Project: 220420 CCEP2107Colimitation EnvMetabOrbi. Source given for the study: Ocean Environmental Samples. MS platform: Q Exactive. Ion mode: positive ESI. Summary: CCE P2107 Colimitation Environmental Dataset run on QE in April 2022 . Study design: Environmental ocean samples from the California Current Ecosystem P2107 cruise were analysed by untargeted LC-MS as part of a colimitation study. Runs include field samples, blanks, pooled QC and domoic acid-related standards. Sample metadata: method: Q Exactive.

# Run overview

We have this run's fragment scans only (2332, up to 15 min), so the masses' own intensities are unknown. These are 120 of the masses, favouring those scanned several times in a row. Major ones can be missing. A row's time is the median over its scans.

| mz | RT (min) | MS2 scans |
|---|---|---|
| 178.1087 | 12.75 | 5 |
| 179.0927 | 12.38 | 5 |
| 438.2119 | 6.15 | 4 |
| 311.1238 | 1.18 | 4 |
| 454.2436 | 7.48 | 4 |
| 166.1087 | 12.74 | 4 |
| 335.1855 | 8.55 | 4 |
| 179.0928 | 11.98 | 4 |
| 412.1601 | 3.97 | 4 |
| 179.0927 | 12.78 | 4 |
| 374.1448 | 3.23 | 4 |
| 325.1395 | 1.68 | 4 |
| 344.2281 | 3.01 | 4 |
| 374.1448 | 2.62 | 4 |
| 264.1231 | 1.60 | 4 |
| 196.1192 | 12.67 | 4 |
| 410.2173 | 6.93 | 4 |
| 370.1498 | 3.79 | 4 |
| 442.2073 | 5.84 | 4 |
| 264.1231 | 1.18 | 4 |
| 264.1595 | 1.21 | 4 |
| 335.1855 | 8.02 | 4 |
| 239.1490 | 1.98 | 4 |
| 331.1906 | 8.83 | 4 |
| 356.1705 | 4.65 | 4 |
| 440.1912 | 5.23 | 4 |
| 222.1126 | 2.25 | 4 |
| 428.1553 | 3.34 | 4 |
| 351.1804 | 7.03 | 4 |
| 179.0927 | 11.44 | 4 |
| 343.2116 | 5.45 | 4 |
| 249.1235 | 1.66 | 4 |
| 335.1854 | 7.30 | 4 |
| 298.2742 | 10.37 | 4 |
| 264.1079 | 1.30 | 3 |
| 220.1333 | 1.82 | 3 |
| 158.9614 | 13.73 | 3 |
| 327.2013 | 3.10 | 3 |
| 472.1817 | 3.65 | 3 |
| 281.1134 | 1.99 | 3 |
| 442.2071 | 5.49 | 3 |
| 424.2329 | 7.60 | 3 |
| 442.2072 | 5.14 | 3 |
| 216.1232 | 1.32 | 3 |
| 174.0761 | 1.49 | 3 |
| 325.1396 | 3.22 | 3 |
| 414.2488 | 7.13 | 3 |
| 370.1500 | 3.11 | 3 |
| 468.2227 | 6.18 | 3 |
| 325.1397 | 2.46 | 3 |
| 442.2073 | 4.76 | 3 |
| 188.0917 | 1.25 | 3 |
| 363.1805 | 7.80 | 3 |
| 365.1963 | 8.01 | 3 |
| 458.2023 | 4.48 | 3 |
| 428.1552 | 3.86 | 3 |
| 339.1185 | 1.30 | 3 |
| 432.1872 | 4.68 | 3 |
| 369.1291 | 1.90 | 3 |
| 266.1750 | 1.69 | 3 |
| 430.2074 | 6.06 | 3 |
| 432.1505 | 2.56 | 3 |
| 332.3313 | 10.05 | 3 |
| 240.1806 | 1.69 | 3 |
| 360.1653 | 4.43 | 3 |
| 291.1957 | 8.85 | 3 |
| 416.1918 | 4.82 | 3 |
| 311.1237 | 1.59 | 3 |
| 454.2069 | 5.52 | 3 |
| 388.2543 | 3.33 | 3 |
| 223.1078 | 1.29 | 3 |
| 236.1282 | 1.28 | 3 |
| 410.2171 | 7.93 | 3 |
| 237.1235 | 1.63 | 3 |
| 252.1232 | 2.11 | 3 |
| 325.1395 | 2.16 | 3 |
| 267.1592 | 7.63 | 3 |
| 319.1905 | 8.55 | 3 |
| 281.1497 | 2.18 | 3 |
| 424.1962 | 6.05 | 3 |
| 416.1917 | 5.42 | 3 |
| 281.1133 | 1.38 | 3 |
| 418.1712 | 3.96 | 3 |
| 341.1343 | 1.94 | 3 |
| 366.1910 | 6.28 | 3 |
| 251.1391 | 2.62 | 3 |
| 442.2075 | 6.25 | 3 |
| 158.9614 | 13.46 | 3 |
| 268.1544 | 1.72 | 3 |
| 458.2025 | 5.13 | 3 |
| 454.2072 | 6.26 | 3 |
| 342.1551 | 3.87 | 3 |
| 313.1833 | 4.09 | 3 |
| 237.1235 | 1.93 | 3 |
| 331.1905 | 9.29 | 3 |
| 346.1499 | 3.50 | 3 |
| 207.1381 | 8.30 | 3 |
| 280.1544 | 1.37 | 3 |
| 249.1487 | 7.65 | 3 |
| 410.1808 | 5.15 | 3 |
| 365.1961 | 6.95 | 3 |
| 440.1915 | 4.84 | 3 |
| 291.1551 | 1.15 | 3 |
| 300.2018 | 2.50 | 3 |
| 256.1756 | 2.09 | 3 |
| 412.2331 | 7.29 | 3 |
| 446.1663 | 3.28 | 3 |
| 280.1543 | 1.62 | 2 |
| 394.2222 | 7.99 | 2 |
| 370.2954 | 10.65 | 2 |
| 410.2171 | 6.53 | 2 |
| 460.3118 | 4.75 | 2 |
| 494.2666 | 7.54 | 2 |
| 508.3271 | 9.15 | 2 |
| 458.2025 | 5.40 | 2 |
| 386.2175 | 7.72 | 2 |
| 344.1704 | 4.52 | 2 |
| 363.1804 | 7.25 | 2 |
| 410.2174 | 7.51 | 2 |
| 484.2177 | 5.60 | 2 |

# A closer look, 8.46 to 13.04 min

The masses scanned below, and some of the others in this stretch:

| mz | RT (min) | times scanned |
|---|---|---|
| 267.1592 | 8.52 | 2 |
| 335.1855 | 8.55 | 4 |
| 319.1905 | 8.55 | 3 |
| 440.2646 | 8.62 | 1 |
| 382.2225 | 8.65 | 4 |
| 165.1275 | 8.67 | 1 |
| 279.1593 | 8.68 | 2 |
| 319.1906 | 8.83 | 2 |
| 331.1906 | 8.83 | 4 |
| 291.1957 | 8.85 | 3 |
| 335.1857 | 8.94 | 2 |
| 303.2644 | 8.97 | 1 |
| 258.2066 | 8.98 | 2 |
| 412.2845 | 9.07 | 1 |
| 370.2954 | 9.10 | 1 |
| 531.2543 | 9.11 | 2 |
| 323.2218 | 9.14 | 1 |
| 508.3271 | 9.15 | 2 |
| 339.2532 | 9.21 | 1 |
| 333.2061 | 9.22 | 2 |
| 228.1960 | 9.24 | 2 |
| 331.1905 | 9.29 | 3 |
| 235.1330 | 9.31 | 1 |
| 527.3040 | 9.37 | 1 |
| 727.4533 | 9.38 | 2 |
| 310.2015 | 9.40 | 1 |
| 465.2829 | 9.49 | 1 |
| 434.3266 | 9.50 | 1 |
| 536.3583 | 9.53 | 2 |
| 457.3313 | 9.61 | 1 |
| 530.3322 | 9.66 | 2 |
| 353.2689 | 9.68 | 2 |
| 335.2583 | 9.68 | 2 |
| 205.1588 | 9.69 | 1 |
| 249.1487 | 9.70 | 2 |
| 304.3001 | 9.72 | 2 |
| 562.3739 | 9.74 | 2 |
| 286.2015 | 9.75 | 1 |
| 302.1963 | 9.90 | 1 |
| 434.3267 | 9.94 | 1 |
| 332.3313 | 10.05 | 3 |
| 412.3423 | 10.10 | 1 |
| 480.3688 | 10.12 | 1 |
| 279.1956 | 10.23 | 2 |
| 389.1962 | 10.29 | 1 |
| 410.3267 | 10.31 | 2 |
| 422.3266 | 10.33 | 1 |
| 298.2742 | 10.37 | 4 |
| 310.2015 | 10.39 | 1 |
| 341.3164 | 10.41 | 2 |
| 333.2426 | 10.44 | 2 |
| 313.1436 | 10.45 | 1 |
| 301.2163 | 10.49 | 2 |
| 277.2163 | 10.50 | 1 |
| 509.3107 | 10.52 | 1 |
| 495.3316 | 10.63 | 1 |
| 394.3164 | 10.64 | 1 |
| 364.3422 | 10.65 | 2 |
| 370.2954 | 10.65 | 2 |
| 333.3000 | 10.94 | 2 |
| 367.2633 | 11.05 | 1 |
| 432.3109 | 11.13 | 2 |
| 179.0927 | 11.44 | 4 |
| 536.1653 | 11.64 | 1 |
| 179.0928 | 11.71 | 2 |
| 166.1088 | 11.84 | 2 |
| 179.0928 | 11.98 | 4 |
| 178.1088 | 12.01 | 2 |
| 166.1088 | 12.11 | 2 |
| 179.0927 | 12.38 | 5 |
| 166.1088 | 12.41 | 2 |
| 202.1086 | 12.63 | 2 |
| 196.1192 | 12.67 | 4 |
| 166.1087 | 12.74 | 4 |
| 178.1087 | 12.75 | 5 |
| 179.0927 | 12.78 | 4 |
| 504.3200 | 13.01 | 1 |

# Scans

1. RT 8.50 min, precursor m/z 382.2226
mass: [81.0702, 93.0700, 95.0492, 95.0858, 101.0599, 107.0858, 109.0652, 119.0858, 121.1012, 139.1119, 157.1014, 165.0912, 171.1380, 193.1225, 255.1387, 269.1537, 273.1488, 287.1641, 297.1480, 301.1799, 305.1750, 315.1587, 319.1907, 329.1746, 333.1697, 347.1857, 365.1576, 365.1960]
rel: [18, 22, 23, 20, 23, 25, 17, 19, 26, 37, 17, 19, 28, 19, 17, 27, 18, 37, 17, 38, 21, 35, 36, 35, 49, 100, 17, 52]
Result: Likely formula C20H28O6 ([M+NH4]+, ion C20H32NO6+). (p = 0.95).
Annotated peaks: 81.0702: C6H9+ | 93.0700: C7H9+ | 95.0492: C6H7O+ | 95.0858: C7H11+ | 101.0599: C5H9O2+ | 107.0858: C8H11+ | 109.0652: C7H9O+ | 119.0858: C9H11+ | 139.1119: C9H15O+ | 157.1014: C12H13+ | 165.0912: C10H13O2+ | 171.1380: C10H19O2+ | 193.1225: C12H17O2+ | 255.1387: C17H19O2+ | 269.1537: C18H21O2+ | 273.1488: C17H21O3+ | 287.1641: C18H23O3+ | 297.1480: C19H21O3+ | 301.1799: C19H25O3+ | 305.1750: C18H25O4+ (loss of C2H7NO2) | 315.1587: C19H23O4+ | 319.1907: C19H27O4+ (loss of CH5NO2) | 329.1746: C20H25O4+ (loss of 2 H2O + NH3) | 333.1697: C19H25O5+ | 347.1857: C20H27O5+ (loss of H2O + NH3) | 365.1960: C20H29O6+ (loss of NH3)

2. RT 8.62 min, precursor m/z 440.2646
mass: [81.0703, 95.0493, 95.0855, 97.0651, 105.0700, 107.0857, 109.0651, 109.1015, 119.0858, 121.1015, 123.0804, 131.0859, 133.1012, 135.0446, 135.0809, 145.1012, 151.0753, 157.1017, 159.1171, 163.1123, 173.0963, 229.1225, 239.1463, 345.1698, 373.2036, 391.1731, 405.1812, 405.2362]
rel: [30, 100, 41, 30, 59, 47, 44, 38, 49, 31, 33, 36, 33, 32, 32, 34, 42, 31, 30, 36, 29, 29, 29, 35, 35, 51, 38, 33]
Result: Best ion formula, uncertain: C23H38NO7+. (p = 0.59).
Annotated peaks: 81.0703: C6H9+ | 95.0493: C6H7O+ | 95.0855: C7H11+ | 97.0651: C6H9O+ | 105.0700: C8H9+ | 107.0857: C8H11+ | 109.0651: C7H9O+ | 109.1015: C8H13+ | 119.0858: C9H11+ | 123.0804: C8H11O+ | 131.0859: C10H11+ | 135.0446: C8H7O2+ | 151.0753: C9H11O2+ | 157.1017: C12H13+ | 159.1171: C12H15+ | 163.1123: C11H15O+ | 173.0963: C12H13O+ | 229.1225: C15H17O2+ | 345.1698: C20H25O5+

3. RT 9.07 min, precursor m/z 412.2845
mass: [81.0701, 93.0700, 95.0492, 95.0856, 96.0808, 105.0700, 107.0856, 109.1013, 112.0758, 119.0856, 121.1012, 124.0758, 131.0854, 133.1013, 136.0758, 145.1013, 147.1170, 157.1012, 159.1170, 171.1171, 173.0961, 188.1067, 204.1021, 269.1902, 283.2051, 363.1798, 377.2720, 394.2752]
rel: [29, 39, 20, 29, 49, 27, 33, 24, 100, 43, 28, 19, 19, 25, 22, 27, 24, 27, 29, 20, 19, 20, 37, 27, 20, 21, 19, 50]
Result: The ion is C26H38NO3+. (p = 0.99).
Annotated peaks: 81.0701: C6H9+ | 93.0700: C7H9+ | 95.0492: C6H7O+ | 95.0856: C7H11+ | 96.0808: C6H10N+ | 105.0700: C8H9+ | 107.0856: C8H11+ | 109.1013: C8H13+ | 112.0758: C6H10NO+ | 119.0856: C9H11+ | 124.0758: C7H10NO+ | 131.0854: C10H11+ | 136.0758: C8H10NO+ | 147.1170: C11H15+ | 157.1012: C12H13+ | 159.1170: C12H15+ | 171.1171: C13H15+ | 173.0961: C12H13O+ | 188.1067: C12H14NO+ | 204.1021: C12H14NO2+ | 269.1902: C19H25O+ | 283.2051: C20H27O+ | 377.2720: C26H35NO+• | 394.2752: C26H36NO2+ (loss of H2O)

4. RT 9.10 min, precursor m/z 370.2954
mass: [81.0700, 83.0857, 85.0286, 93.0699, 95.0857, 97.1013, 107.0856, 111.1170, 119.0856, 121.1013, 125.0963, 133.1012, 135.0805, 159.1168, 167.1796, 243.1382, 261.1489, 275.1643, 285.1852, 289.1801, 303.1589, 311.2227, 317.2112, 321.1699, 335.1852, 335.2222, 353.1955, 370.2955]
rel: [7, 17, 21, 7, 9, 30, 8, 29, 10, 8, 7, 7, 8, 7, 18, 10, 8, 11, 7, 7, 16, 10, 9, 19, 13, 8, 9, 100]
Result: Best ion formula, uncertain: C21H40NO4+. (p = 0.85).
Annotated peaks: 81.0700: C6H9+ | 83.0857: C6H11+ | 85.0286: C4H5O2+ | 93.0699: C7H9+ | 95.0857: C7H11+ | 97.1013: C7H13+ | 107.0856: C8H11+ | 111.1170: C8H15+ | 119.0856: C9H11+ | 125.0963: C8H13O+ | 159.1168: C12H15+ | 167.1796: C12H23+ | 311.2227: C18H31O4+ (loss of C3H9N) | 370.2955: C21H40NO4+ precursor

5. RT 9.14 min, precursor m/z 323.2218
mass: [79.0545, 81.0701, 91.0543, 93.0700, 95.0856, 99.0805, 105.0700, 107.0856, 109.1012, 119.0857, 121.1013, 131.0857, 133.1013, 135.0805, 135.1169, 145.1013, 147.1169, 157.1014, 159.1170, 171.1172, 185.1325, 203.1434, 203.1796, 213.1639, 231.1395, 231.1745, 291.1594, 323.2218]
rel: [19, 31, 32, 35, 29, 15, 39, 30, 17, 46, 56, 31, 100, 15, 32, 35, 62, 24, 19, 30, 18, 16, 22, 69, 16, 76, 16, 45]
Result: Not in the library, but it fragments like Dehydroepiandrosterone (CC12CCC3C(CC=C4CC(O)CCC43C)C1CCC2=O) offset by +34.0055 = +H2O2. Likely C19H30O4, observed as [M+H]+. Treat the relationship as a lead only.
Annotated peaks: 79.0545: C6H7+ | 81.0701: C6H9+ | 91.0543: C7H7+ | 93.0700: C7H9+ | 95.0856: C7H11+ | 105.0700: C8H9+ | 107.0856: C8H11+ | 109.1012: C8H13+ | 119.0857: C9H11+ | 131.0857: C10H11+ | 135.1169: C10H15+ | 147.1169: C11H15+ | 157.1014: C12H13+ | 159.1170: C12H15+ | 171.1172: C13H15+ | 213.1639: C16H21+ | 231.1745: C16H23O+ (loss of C3H8O3) | 323.2218: C19H31O4+ precursor

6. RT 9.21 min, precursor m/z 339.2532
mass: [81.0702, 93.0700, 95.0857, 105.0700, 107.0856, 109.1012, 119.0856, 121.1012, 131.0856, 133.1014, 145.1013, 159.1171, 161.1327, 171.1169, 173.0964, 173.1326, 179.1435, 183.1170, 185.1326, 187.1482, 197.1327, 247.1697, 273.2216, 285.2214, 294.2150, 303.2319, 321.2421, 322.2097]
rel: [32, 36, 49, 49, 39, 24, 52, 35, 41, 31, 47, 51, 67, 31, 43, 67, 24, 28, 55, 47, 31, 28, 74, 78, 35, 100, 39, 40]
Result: The ion is C20H35O4+. (p = 1.00).
Annotated peaks: 81.0702: C6H9+ | 93.0700: C7H9+ | 95.0857: C7H11+ | 105.0700: C8H9+ | 107.0856: C8H11+ | 109.1012: C8H13+ | 119.0856: C9H11+ | 131.0856: C10H11+ | 159.1171: C12H15+ | 161.1327: C12H17+ | 171.1169: C13H15+ | 173.0964: C12H13O+ | 173.1326: C13H17+ | 179.1435: C12H19O+ | 183.1170: C14H15+ | 185.1326: C14H17+ | 273.2216: C19H29O+ | 285.2214: C20H29O+ (loss of 3 H2O) | 303.2319: C20H31O2+ (loss of 2 H2O) | 321.2421: C20H33O3+ (loss of H2O)

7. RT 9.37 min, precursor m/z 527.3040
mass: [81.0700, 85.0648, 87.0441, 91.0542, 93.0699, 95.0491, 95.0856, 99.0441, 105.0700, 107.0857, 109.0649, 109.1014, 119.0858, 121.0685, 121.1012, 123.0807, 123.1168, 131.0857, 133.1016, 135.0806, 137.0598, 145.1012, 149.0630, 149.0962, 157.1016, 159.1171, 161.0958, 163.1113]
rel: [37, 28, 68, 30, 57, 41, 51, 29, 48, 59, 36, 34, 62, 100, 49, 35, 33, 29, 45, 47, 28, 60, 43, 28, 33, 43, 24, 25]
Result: Candidate ion formulas, none certain: C28H47O7S+ 0.85. The first would be C28H46O7S as [M+H]+. Assuming C28H47O7S+: assigned ions: 163.1113 C11H15O+, 161.0958 C11H13O+, 159.1171 C12H15+, 157.1016 C12H13+, 149.0962 C10H13O+, 149.0630 C6H13O2S+, 137.0598 C8H9O2+, 131.0857 C10H11+, 123.1168 C9H15+, 123.0807 C8H11O+, 121.0685 C5H13OS+, 119.0858 C9H11+, 109.1014 C8H13+, 109.0649 C7H9O+, 107.0857 C8H11+, 105.0700 C8H9+, 99.0441 C5H7O2+, 95.0856 C7H11+, 95.0491 C6H7O+, 93.0699 C7H9+, 91.0542 C7H7+, 87.0441 C4H7O2+, 85.0648 C5H9O+, 81.0700 C6H9+.

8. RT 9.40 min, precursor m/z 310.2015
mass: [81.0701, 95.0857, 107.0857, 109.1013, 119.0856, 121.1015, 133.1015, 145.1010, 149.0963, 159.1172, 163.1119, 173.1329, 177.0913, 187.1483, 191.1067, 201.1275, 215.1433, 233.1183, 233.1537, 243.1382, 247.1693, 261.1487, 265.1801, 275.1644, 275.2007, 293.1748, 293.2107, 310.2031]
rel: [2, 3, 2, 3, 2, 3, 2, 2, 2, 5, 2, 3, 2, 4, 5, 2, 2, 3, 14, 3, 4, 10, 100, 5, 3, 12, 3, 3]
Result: The ion is C17H28NO4+. (p = 0.99).
Annotated peaks: 159.1172: C12H15+ | 191.1067: C12H15O2+ | 233.1537: C15H21O2+ (loss of C2H7NO2) | 261.1487: C16H21O3+ | 265.1801: C16H25O3+ (loss of CH3NO) | 275.1644: C17H23O3+ (loss of H2O + NH3) | 293.1748: C17H25O4+ (loss of NH3) | 310.2031: C17H28NO4+ precursor

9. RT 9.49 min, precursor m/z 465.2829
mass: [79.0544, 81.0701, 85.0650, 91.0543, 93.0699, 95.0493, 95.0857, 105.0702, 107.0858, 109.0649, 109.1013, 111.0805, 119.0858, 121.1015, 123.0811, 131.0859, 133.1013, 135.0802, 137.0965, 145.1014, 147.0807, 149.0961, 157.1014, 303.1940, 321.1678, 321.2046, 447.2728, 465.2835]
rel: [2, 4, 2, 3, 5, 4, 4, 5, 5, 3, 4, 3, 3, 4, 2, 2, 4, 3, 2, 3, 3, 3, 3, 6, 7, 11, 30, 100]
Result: Likely formula C24H42O7 ([M+Na]+, ion C24H42NaO7+). (p = 0.96).
Annotated peaks: 79.0544: C6H7+ | 81.0701: C6H9+ | 85.0650: C5H9O+ | 91.0543: C7H7+ | 93.0699: C7H9+ | 95.0493: C6H7O+ | 95.0857: C7H11+ | 105.0702: C8H9+ | 107.0858: C8H11+ | 109.0649: C7H9O+ | 109.1013: C8H13+ | 111.0805: C7H11O+ | 119.0858: C9H11+ | 123.0811: C8H11O+ | 131.0859: C10H11+ | 137.0965: C9H13O+ | 147.0807: C10H11O+ | 149.0961: C10H13O+ | 157.1014: C12H13+ | 303.1940: C17H28NaO3+ | 321.1678: C16H26NaO5+ | 321.2046: C17H30NaO4+ | 447.2728: C24H40NaO6+ (loss of H2O) | 465.2835: C24H42NaO7+ precursor

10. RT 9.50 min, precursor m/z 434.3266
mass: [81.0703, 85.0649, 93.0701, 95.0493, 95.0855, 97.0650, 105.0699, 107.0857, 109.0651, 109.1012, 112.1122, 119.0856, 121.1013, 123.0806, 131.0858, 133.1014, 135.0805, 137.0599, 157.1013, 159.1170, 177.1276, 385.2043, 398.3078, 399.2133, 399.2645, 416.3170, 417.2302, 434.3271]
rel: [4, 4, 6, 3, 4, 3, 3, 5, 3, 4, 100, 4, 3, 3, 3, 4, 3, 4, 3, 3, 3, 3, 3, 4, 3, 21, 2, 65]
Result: The ion is C26H44NO4+. (p = 1.00).
Annotated peaks: 93.0701: C7H9+ | 107.0857: C8H11+ | 112.1122: C7H14N+ | 137.0599: C8H9O2+ | 416.3170: C26H42NO3+ (loss of H2O) | 434.3271: C26H44NO4+ precursor

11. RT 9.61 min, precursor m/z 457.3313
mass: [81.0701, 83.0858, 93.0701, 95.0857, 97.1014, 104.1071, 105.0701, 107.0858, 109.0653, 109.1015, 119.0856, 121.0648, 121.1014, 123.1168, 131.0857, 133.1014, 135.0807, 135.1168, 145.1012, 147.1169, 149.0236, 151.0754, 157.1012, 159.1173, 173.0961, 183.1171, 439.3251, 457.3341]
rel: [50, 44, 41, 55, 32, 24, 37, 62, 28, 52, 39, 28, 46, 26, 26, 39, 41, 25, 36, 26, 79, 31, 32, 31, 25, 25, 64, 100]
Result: The ion is C29H45O4+. (p = 1.00).
Annotated peaks: 81.0701: C6H9+ | 83.0858: C6H11+ | 93.0701: C7H9+ | 95.0857: C7H11+ | 97.1014: C7H13+ | 105.0701: C8H9+ | 107.0858: C8H11+ | 109.0653: C7H9O+ | 109.1015: C8H13+ | 119.0856: C9H11+ | 121.0648: C8H9O+ | 123.1168: C9H15+ | 131.0857: C10H11+ | 135.1168: C10H15+ | 147.1169: C11H15+ | 149.0236: C8H5O3+ | 151.0754: C9H11O2+ | 157.1012: C12H13+ | 159.1173: C12H15+ | 173.0961: C12H13O+ | 183.1171: C14H15+ | 457.3341: C29H45O4+ precursor

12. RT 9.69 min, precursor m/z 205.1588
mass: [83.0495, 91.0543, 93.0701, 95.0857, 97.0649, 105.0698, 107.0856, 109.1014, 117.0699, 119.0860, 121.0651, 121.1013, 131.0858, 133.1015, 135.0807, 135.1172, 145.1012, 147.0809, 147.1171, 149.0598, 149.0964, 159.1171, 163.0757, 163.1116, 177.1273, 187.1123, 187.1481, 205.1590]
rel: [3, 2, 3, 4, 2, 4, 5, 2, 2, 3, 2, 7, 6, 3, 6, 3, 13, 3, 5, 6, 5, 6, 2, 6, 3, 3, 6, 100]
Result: The ion is C14H21O+. (p = 1.00).
Annotated peaks: 83.0495: C5H7O+ | 91.0543: C7H7+ | 93.0701: C7H9+ | 95.0857: C7H11+ | 97.0649: C6H9O+ | 105.0698: C8H9+ | 107.0856: C8H11+ (loss of C6H10O) | 109.1014: C8H13+ (loss of C6H8O) | 117.0699: C9H9+ (loss of C5H12O) | 119.0860: C9H11+ (loss of C5H10O) | 121.0651: C8H9O+ (loss of C6H12) | 131.0858: C10H11+ (loss of C4H10O) | 135.1172: C10H15+ (loss of C4H6O) | 147.0809: C10H11O+ (loss of C4H10) | 147.1171: C11H15+ (loss of C3H6O) | 149.0964: C10H13O+ (loss of C4H8) | 159.1171: C12H15+ (loss of C2H6O) | 163.1116: C11H15O+ (loss of C3H6) | 177.1273: C12H17O+ (loss of C2H4) | 187.1481: C14H19+ (loss of H2O) | 205.1590: C14H21O+ precursor

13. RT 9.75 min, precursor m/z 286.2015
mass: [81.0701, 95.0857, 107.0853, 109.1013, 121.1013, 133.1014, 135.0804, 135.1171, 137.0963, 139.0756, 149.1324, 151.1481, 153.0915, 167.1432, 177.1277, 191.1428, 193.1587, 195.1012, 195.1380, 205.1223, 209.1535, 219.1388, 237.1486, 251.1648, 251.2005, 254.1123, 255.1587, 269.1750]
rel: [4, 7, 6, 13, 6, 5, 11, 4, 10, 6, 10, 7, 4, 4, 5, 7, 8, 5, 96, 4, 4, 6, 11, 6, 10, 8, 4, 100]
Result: The ion is C15H28NO4+. (p = 1.00).
Annotated peaks: 81.0701: C6H9+ | 95.0857: C7H11+ | 107.0853: C8H11+ | 109.1013: C8H13+ | 135.1171: C10H15+ | 137.0963: C9H13O+ | 139.0756: C8H11O2+ | 149.1324: C11H17+ | 151.1481: C11H19+ | 177.1277: C12H17O+ | 191.1428: C13H19O+ | 193.1587: C13H21O+ (loss of C2H7NO3) | 195.1380: C12H19O2+ (loss of C3H9NO2) | 209.1535: C13H21O2+ (loss of C2H7NO2) | 219.1388: C14H19O2+ | 237.1486: C14H21O3+ | 251.1648: C15H23O3+ (loss of H2O + NH3) | 255.1587: C14H23O4+ (loss of CH5N) | 269.1750: C15H25O4+ (loss of NH3)

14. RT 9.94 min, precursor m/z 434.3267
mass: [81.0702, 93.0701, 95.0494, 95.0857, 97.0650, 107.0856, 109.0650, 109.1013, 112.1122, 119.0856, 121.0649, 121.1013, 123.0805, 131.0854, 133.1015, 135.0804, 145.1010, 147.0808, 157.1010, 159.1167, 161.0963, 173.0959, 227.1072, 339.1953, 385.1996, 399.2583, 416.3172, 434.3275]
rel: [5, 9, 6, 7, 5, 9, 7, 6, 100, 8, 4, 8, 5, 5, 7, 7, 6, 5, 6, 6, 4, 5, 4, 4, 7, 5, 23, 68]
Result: The ion is C26H44NO4+. This scan alone may not settle the call. (p = 0.92).
Annotated peaks: 81.0702: C6H9+ | 93.0701: C7H9+ | 95.0494: C6H7O+ | 95.0857: C7H11+ | 97.0650: C6H9O+ | 107.0856: C8H11+ | 109.0650: C7H9O+ | 109.1013: C8H13+ | 112.1122: C7H14N+ | 119.0856: C9H11+ | 121.0649: C8H9O+ | 123.0805: C8H11O+ | 131.0854: C10H11+ | 147.0808: C10H11O+ | 157.1010: C12H13+ | 159.1167: C12H15+ | 161.0963: C11H13O+ | 173.0959: C12H13O+ | 227.1072: C15H15O2+ | 416.3172: C26H42NO3+ (loss of H2O) | 434.3275: C26H44NO4+ precursor

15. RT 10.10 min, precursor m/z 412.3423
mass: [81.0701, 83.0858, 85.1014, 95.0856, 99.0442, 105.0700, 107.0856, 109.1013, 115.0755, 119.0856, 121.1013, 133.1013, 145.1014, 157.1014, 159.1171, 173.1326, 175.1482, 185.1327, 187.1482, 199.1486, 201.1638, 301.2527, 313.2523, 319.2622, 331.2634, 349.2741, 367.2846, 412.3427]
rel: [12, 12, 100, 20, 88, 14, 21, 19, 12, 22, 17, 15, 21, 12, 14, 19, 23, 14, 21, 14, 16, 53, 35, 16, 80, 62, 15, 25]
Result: The ion is C24H46NO4+. (p = 0.91).
Annotated peaks: 81.0701: C6H9+ | 83.0858: C6H11+ | 85.1014: C6H13+ | 95.0856: C7H11+ | 99.0442: C5H7O2+ | 105.0700: C8H9+ | 107.0856: C8H11+ | 109.1013: C8H13+ | 115.0755: C6H11O2+ | 119.0856: C9H11+ | 157.1014: C12H13+ | 159.1171: C12H15+ | 173.1326: C13H17+ | 175.1482: C13H19+ | 185.1327: C14H17+ | 187.1482: C14H19+ | 199.1486: C15H19+ | 201.1638: C15H21+ | 301.2527: C21H33O+ | 313.2523: C22H33O+ | 331.2634: C22H35O2+ | 349.2741: C22H37O3+ | 367.2846: C22H39O4+ (loss of C2H7N) | 412.3427: C24H46NO4+ precursor

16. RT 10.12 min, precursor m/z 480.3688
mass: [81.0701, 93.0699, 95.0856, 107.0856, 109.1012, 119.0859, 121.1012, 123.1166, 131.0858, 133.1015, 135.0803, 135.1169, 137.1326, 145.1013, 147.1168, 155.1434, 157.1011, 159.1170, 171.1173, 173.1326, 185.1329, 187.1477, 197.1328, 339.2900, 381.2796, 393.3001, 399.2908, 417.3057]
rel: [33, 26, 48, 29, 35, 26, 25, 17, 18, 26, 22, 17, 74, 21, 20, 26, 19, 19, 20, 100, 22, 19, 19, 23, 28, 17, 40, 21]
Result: The ion is C28H50NO5+. (p = 0.97).
Annotated peaks: 81.0701: C6H9+ | 93.0699: C7H9+ | 95.0856: C7H11+ | 107.0856: C8H11+ | 109.1012: C8H13+ | 119.0859: C9H11+ | 123.1166: C9H15+ | 131.0858: C10H11+ | 135.1169: C10H15+ | 137.1326: C10H17+ | 147.1168: C11H15+ | 155.1434: C10H19O+ | 157.1011: C12H13+ | 159.1170: C12H15+ | 171.1173: C13H15+ | 173.1326: C13H17+ | 185.1329: C14H17+ | 187.1477: C14H19+ | 197.1328: C15H17+ | 339.2900: C21H39O3+ | 381.2796: C26H37O2+ | 393.3001: C24H41O4+ (loss of C4H9NO) | 399.2908: C26H39O3+

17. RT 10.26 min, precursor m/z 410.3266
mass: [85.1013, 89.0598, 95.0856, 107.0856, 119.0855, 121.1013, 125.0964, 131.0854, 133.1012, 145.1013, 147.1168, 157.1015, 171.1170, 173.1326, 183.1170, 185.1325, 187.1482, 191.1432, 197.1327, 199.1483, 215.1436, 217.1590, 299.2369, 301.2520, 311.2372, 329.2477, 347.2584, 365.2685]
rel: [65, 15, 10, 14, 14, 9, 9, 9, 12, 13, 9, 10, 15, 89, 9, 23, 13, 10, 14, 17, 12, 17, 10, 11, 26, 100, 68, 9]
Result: Best ion formula, uncertain: C24H44NO4+. (p = 0.84).
Annotated peaks: 85.1013: C6H13+ | 95.0856: C7H11+ | 107.0856: C8H11+ | 119.0855: C9H11+ | 125.0964: C8H13O+ | 131.0854: C10H11+ | 147.1168: C11H15+ | 157.1015: C12H13+ | 171.1170: C13H15+ | 173.1326: C13H17+ | 183.1170: C14H15+ | 185.1325: C14H17+ | 187.1482: C14H19+ | 191.1432: C13H19O+ | 197.1327: C15H17+ | 199.1483: C15H19+ | 215.1436: C15H19O+ | 217.1590: C15H21O+ | 299.2369: C21H31O+ | 301.2520: C21H33O+ | 311.2372: C22H31O+ | 329.2477: C22H33O2+ | 347.2584: C22H35O3+ | 365.2685: C22H37O4+ (loss of C2H7N)

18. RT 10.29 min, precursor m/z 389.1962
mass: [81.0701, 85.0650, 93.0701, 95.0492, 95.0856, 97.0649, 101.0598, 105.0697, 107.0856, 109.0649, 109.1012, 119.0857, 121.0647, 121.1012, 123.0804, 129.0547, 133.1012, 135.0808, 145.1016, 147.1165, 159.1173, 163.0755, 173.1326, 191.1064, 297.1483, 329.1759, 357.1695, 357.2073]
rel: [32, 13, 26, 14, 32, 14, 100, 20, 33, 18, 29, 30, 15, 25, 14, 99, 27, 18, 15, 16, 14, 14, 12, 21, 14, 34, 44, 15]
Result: The ion is C22H29O6+. (p = 0.95).
Annotated peaks: 81.0701: C6H9+ | 85.0650: C5H9O+ | 93.0701: C7H9+ | 95.0492: C6H7O+ | 95.0856: C7H11+ | 97.0649: C6H9O+ | 101.0598: C5H9O2+ | 105.0697: C8H9+ | 107.0856: C8H11+ | 109.0649: C7H9O+ | 109.1012: C8H13+ | 119.0857: C9H11+ | 121.0647: C8H9O+ | 123.0804: C8H11O+ | 129.0547: C6H9O3+ | 147.1165: C11H15+ | 159.1173: C12H15+ | 163.0755: C10H11O2+ | 173.1326: C13H17+ | 191.1064: C12H15O2+ | 297.1483: C19H21O3+ (loss of C3H8O3) | 329.1759: C20H25O4+ (loss of C2H4O2) | 357.1695: C21H25O5+ (loss of CH4O)

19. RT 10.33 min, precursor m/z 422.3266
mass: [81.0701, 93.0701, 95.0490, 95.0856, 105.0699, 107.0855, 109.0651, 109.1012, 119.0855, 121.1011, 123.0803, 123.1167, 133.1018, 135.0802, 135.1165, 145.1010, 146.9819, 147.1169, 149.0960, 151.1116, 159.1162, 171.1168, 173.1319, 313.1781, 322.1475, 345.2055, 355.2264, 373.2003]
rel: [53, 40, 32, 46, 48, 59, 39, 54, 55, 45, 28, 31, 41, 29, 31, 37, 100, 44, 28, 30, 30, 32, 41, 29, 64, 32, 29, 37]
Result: Best ion formula, uncertain: C25H44NO4+. (p = 0.81).
Annotated peaks: 81.0701: C6H9+ | 93.0701: C7H9+ | 95.0490: C6H7O+ | 95.0856: C7H11+ | 105.0699: C8H9+ | 107.0855: C8H11+ | 109.0651: C7H9O+ | 109.1012: C8H13+ | 119.0855: C9H11+ | 123.0803: C8H11O+ | 123.1167: C9H15+ | 135.1165: C10H15+ | 147.1169: C11H15+ | 149.0960: C10H13O+ | 151.1116: C10H15O+ | 159.1162: C12H15+ | 171.1168: C13H15+ | 173.1319: C13H17+

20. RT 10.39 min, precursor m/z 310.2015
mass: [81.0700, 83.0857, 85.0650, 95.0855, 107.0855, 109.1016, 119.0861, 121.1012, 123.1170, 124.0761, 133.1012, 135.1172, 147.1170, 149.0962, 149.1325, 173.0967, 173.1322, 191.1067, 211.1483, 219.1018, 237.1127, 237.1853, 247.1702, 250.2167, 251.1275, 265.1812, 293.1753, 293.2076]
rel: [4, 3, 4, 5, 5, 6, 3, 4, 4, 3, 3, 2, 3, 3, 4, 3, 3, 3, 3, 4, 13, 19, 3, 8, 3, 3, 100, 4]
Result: The ion is C17H28NO4+. (p = 1.00).
Annotated peaks: 81.0700: C6H9+ | 85.0650: C5H9O+ | 95.0855: C7H11+ | 107.0855: C8H11+ | 109.1016: C8H13+ | 237.1127: C13H17O4+ (loss of C4H11N) | 237.1853: C15H25O2+ (loss of C2H3NO2) | 293.1753: C17H25O4+ (loss of NH3)

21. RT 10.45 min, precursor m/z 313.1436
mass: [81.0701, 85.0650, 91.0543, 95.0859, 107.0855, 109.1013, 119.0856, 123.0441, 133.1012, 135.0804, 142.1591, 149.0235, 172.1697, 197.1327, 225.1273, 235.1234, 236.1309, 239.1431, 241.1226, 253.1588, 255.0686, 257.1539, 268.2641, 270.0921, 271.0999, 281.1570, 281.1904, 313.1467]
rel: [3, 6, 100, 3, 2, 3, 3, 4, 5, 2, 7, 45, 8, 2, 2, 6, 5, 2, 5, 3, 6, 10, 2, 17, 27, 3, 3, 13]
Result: Likely formula C19H20O4 ([M+H]+, ion C19H21O4+). (p = 0.99). Likely class: Benzene and substituted derivatives.
Annotated peaks: 85.0650: C5H9O+ | 91.0543: C7H7+ | 123.0441: C7H7O2+ | 149.0235: C8H5O3+ | 241.1226: C16H17O2+ (loss of C3H4O2) | 257.1539: C17H21O2+ (loss of C2O2) | 313.1467: C19H21O4+ precursor
Candidates for C19H20O4 [M+H]+, with the chance of each: Benzyl butyl phthalate, CCCCOC(=O)c1ccccc1C(=O)OCc1ccccc1 0.32 | other 0.68

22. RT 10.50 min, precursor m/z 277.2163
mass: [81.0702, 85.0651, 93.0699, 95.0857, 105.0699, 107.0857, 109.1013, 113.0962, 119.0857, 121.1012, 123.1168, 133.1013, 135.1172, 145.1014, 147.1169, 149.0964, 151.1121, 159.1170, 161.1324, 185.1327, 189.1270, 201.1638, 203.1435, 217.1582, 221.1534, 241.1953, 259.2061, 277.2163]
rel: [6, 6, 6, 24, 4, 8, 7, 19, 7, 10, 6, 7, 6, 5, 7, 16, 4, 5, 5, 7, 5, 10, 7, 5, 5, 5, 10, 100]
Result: The ion is C18H29O2+. (p = 1.00).
Annotated peaks: 81.0702: C6H9+ | 85.0651: C5H9O+ | 93.0699: C7H9+ | 95.0857: C7H11+ | 105.0699: C8H9+ | 107.0857: C8H11+ | 109.1013: C8H13+ | 113.0962: C7H13O+ | 119.0857: C9H11+ | 123.1168: C9H15+ | 135.1172: C10H15+ | 147.1169: C11H15+ | 149.0964: C10H13O+ | 151.1121: C10H15O+ | 159.1170: C12H15+ | 161.1324: C12H17+ | 189.1270: C13H17O+ (loss of C5H12O) | 201.1638: C15H21+ (loss of C3H8O2) | 203.1435: C14H19O+ (loss of C4H10O) | 217.1582: C15H21O+ (loss of C3H8O) | 221.1534: C14H21O2+ (loss of C4H8) | 241.1953: C18H25+ (loss of 2 H2O) | 259.2061: C18H27O+ (loss of H2O) | 277.2163: C18H29O2+ precursor

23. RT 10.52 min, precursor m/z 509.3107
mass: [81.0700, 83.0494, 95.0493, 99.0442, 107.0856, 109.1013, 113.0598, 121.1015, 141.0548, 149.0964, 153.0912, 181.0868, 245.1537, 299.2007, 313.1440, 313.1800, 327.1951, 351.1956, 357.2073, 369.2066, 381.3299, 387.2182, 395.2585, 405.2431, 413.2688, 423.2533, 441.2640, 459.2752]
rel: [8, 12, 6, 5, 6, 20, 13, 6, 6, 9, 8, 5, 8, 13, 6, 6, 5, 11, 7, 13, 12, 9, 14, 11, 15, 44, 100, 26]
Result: Likely formula C28H44O8 ([M+H]+, ion C28H45O8+). (p = 0.94).
Annotated peaks: 81.0700: C6H9+ | 83.0494: C5H7O+ | 95.0493: C6H7O+ | 99.0442: C5H7O2+ | 107.0856: C8H11+ | 109.1013: C8H13+ | 113.0598: C6H9O2+ | 141.0548: C7H9O3+ | 149.0964: C10H13O+ | 153.0912: C9H13O2+ | 181.0868: C10H13O3+ | 245.1537: C16H21O2+ | 299.2007: C20H27O2+ | 395.2585: C26H35O3+ | 405.2431: C27H33O3+ | 413.2688: C26H37O4+ | 423.2533: C27H35O4+ | 441.2640: C27H37O5+ | 459.2752: C27H39O6+

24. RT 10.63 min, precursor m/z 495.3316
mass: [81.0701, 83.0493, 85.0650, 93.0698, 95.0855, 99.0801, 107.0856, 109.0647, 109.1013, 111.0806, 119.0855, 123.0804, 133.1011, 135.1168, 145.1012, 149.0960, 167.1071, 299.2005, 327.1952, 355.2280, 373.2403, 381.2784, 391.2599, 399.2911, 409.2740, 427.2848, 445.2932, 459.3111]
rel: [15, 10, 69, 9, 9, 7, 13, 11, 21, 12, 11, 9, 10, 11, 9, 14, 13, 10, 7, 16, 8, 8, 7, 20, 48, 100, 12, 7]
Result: Likely formula C28H46O7 ([M+H]+, ion C28H47O7+). (p = 0.82).
Annotated peaks: 81.0701: C6H9+ | 83.0493: C5H7O+ | 85.0650: C5H9O+ | 93.0698: C7H9+ | 95.0855: C7H11+ | 99.0801: C6H11O+ | 107.0856: C8H11+ | 109.0647: C7H9O+ | 109.1013: C8H13+ | 111.0806: C7H11O+ | 119.0855: C9H11+ | 123.0804: C8H11O+ | 135.1168: C10H15+ | 149.0960: C10H13O+ | 167.1071: C10H15O2+ | 381.2784: C26H37O2+ | 409.2740: C27H37O3+ | 427.2848: C27H39O4+ | 459.3111: C28H43O5+ (loss of 2 H2O)

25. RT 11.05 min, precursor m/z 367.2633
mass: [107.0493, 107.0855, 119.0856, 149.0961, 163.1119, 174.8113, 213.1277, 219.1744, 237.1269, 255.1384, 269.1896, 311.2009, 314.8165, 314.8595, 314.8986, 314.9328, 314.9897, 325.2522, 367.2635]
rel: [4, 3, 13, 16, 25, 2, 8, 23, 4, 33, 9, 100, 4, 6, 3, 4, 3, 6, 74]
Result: The ion is C25H35O2+. (p = 0.96).
Annotated peaks: 119.0856: C9H11+ | 149.0961: C10H13O+ | 163.1119: C11H15O+ | 213.1277: C15H17O+ | 219.1744: C15H23O+ | 237.1269: C17H17O+ | 255.1384: C17H19O2+ | 269.1896: C19H25O+ (loss of C6H10O) | 311.2009: C21H27O2+ (loss of C4H8) | 325.2522: C23H33O+ (loss of C2H2O) | 367.2635: C25H35O2+ precursor

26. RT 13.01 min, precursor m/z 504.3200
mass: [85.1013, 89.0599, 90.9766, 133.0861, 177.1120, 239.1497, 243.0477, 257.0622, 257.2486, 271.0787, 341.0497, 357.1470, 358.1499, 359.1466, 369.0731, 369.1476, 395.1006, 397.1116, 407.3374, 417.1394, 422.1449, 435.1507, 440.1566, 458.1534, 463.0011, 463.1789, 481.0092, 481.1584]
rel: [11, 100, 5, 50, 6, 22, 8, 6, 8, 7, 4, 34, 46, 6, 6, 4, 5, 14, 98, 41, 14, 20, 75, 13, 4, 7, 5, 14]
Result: Likely formula C22H46O9S ([M+NH4]+, ion C22H50NO9S+). (p = 0.97). Likely class: Organic sulfuric acids and derivatives.
Annotated peaks: 85.1013: C6H13+ | 89.0599: C4H9O2+ | 177.1120: C8H17O4+ | 239.1497: C10H23O6+ | 257.2486: C16H33O2+ | 407.3374: C22H47O6+ (loss of H3NO3S)
Candidates for C22H46O9S [M+NH4]+, with the chance of each: C12-alkyl-5-ethoxy-sulfate, CCCCCCCCCCCCOCCOCCOCCOCCOCCOS(=O)(=O)O 0.27 | other 0.73

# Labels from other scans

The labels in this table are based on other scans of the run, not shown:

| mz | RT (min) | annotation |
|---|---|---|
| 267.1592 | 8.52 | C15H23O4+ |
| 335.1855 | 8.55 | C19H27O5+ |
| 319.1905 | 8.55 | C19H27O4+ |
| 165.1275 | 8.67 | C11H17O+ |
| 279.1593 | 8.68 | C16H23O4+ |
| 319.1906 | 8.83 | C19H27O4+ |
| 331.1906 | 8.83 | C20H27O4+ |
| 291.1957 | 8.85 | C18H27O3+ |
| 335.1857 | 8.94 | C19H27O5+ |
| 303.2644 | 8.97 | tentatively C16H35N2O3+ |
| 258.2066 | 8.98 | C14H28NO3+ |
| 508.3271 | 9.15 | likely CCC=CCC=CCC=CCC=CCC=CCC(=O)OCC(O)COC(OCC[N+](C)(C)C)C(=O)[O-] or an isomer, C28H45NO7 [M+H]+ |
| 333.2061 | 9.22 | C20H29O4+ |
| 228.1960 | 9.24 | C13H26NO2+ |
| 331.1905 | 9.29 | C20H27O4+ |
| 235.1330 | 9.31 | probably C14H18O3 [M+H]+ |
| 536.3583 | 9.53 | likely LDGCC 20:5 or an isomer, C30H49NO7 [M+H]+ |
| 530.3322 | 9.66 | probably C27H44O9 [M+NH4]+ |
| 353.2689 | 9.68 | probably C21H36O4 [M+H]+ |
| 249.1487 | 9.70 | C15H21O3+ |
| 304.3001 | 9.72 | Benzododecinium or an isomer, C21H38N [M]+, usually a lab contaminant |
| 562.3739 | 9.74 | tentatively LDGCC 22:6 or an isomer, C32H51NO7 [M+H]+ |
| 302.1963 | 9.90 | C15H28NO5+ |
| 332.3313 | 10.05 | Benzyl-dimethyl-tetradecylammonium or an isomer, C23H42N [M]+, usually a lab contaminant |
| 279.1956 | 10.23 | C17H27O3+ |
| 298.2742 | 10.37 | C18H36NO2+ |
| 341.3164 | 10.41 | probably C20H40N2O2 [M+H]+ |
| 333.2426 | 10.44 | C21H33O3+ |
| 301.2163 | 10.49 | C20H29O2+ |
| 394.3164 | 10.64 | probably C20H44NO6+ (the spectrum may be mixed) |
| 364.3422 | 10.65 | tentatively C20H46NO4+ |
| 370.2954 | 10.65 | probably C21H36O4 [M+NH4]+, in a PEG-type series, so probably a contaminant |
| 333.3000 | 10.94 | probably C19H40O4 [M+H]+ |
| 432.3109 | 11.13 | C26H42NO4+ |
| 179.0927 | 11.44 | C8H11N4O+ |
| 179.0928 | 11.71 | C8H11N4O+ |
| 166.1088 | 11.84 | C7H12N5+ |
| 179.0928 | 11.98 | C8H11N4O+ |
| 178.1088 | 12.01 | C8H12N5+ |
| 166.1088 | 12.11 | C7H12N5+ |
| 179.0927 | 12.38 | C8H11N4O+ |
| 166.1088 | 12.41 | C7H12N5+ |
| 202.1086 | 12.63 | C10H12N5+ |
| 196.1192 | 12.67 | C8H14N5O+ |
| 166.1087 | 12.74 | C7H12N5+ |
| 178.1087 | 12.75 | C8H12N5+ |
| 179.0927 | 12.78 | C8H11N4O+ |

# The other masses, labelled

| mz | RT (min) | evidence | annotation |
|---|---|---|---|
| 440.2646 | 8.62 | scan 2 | tentatively C23H38NO7+ |
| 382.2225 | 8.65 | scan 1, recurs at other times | probably C20H28O6 [M+NH4]+ (perhaps background, or a peak's tail) |
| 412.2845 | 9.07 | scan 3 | C26H38NO3+ |
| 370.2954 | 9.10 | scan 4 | tentatively C21H40NO4+ |
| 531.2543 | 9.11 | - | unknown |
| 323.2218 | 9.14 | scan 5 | probably C19H30O4 [M+H]+ |
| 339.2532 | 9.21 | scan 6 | C20H35O4+ |
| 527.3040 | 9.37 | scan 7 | unknown |
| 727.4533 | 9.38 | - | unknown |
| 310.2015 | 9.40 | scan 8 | C17H28NO4+ |
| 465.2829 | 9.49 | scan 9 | probably C24H42O7 [M+Na]+ |
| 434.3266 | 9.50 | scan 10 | C26H44NO4+ |
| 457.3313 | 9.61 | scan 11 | C29H45O4+ |
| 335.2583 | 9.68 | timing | probably [M+H-H2O]+ of the molecule that gives 353.2689 (C21H36O4) |
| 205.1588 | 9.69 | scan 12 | C14H21O+ |
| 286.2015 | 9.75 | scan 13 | C15H28NO4+ |
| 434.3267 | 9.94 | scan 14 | probably C26H44NO4+ |
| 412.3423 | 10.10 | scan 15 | C24H46NO4+ |
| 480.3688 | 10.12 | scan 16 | C28H50NO5+ |
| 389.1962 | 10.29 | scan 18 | C22H29O6+ |
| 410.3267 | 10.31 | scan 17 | tentatively C24H44NO4+ |
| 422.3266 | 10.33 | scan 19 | tentatively C25H44NO4+ |
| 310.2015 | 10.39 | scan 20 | C17H28NO4+ |
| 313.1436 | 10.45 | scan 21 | probably C19H20O4 [M+H]+ |
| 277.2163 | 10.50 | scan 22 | C18H29O2+ |
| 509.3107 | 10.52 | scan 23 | probably C28H44O8 [M+H]+ |
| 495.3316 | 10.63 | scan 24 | probably C28H46O7 [M+H]+ |
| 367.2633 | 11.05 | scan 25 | C25H35O2+ |
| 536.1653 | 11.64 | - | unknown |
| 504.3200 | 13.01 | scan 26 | probably C22H46O9S [M+NH4]+ |

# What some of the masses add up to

- At 9.68 min, 2 masses probably come from one molecule, C21H36O4: 353.2689 [M+H]+ and 335.2583 [M+H-H2O]+.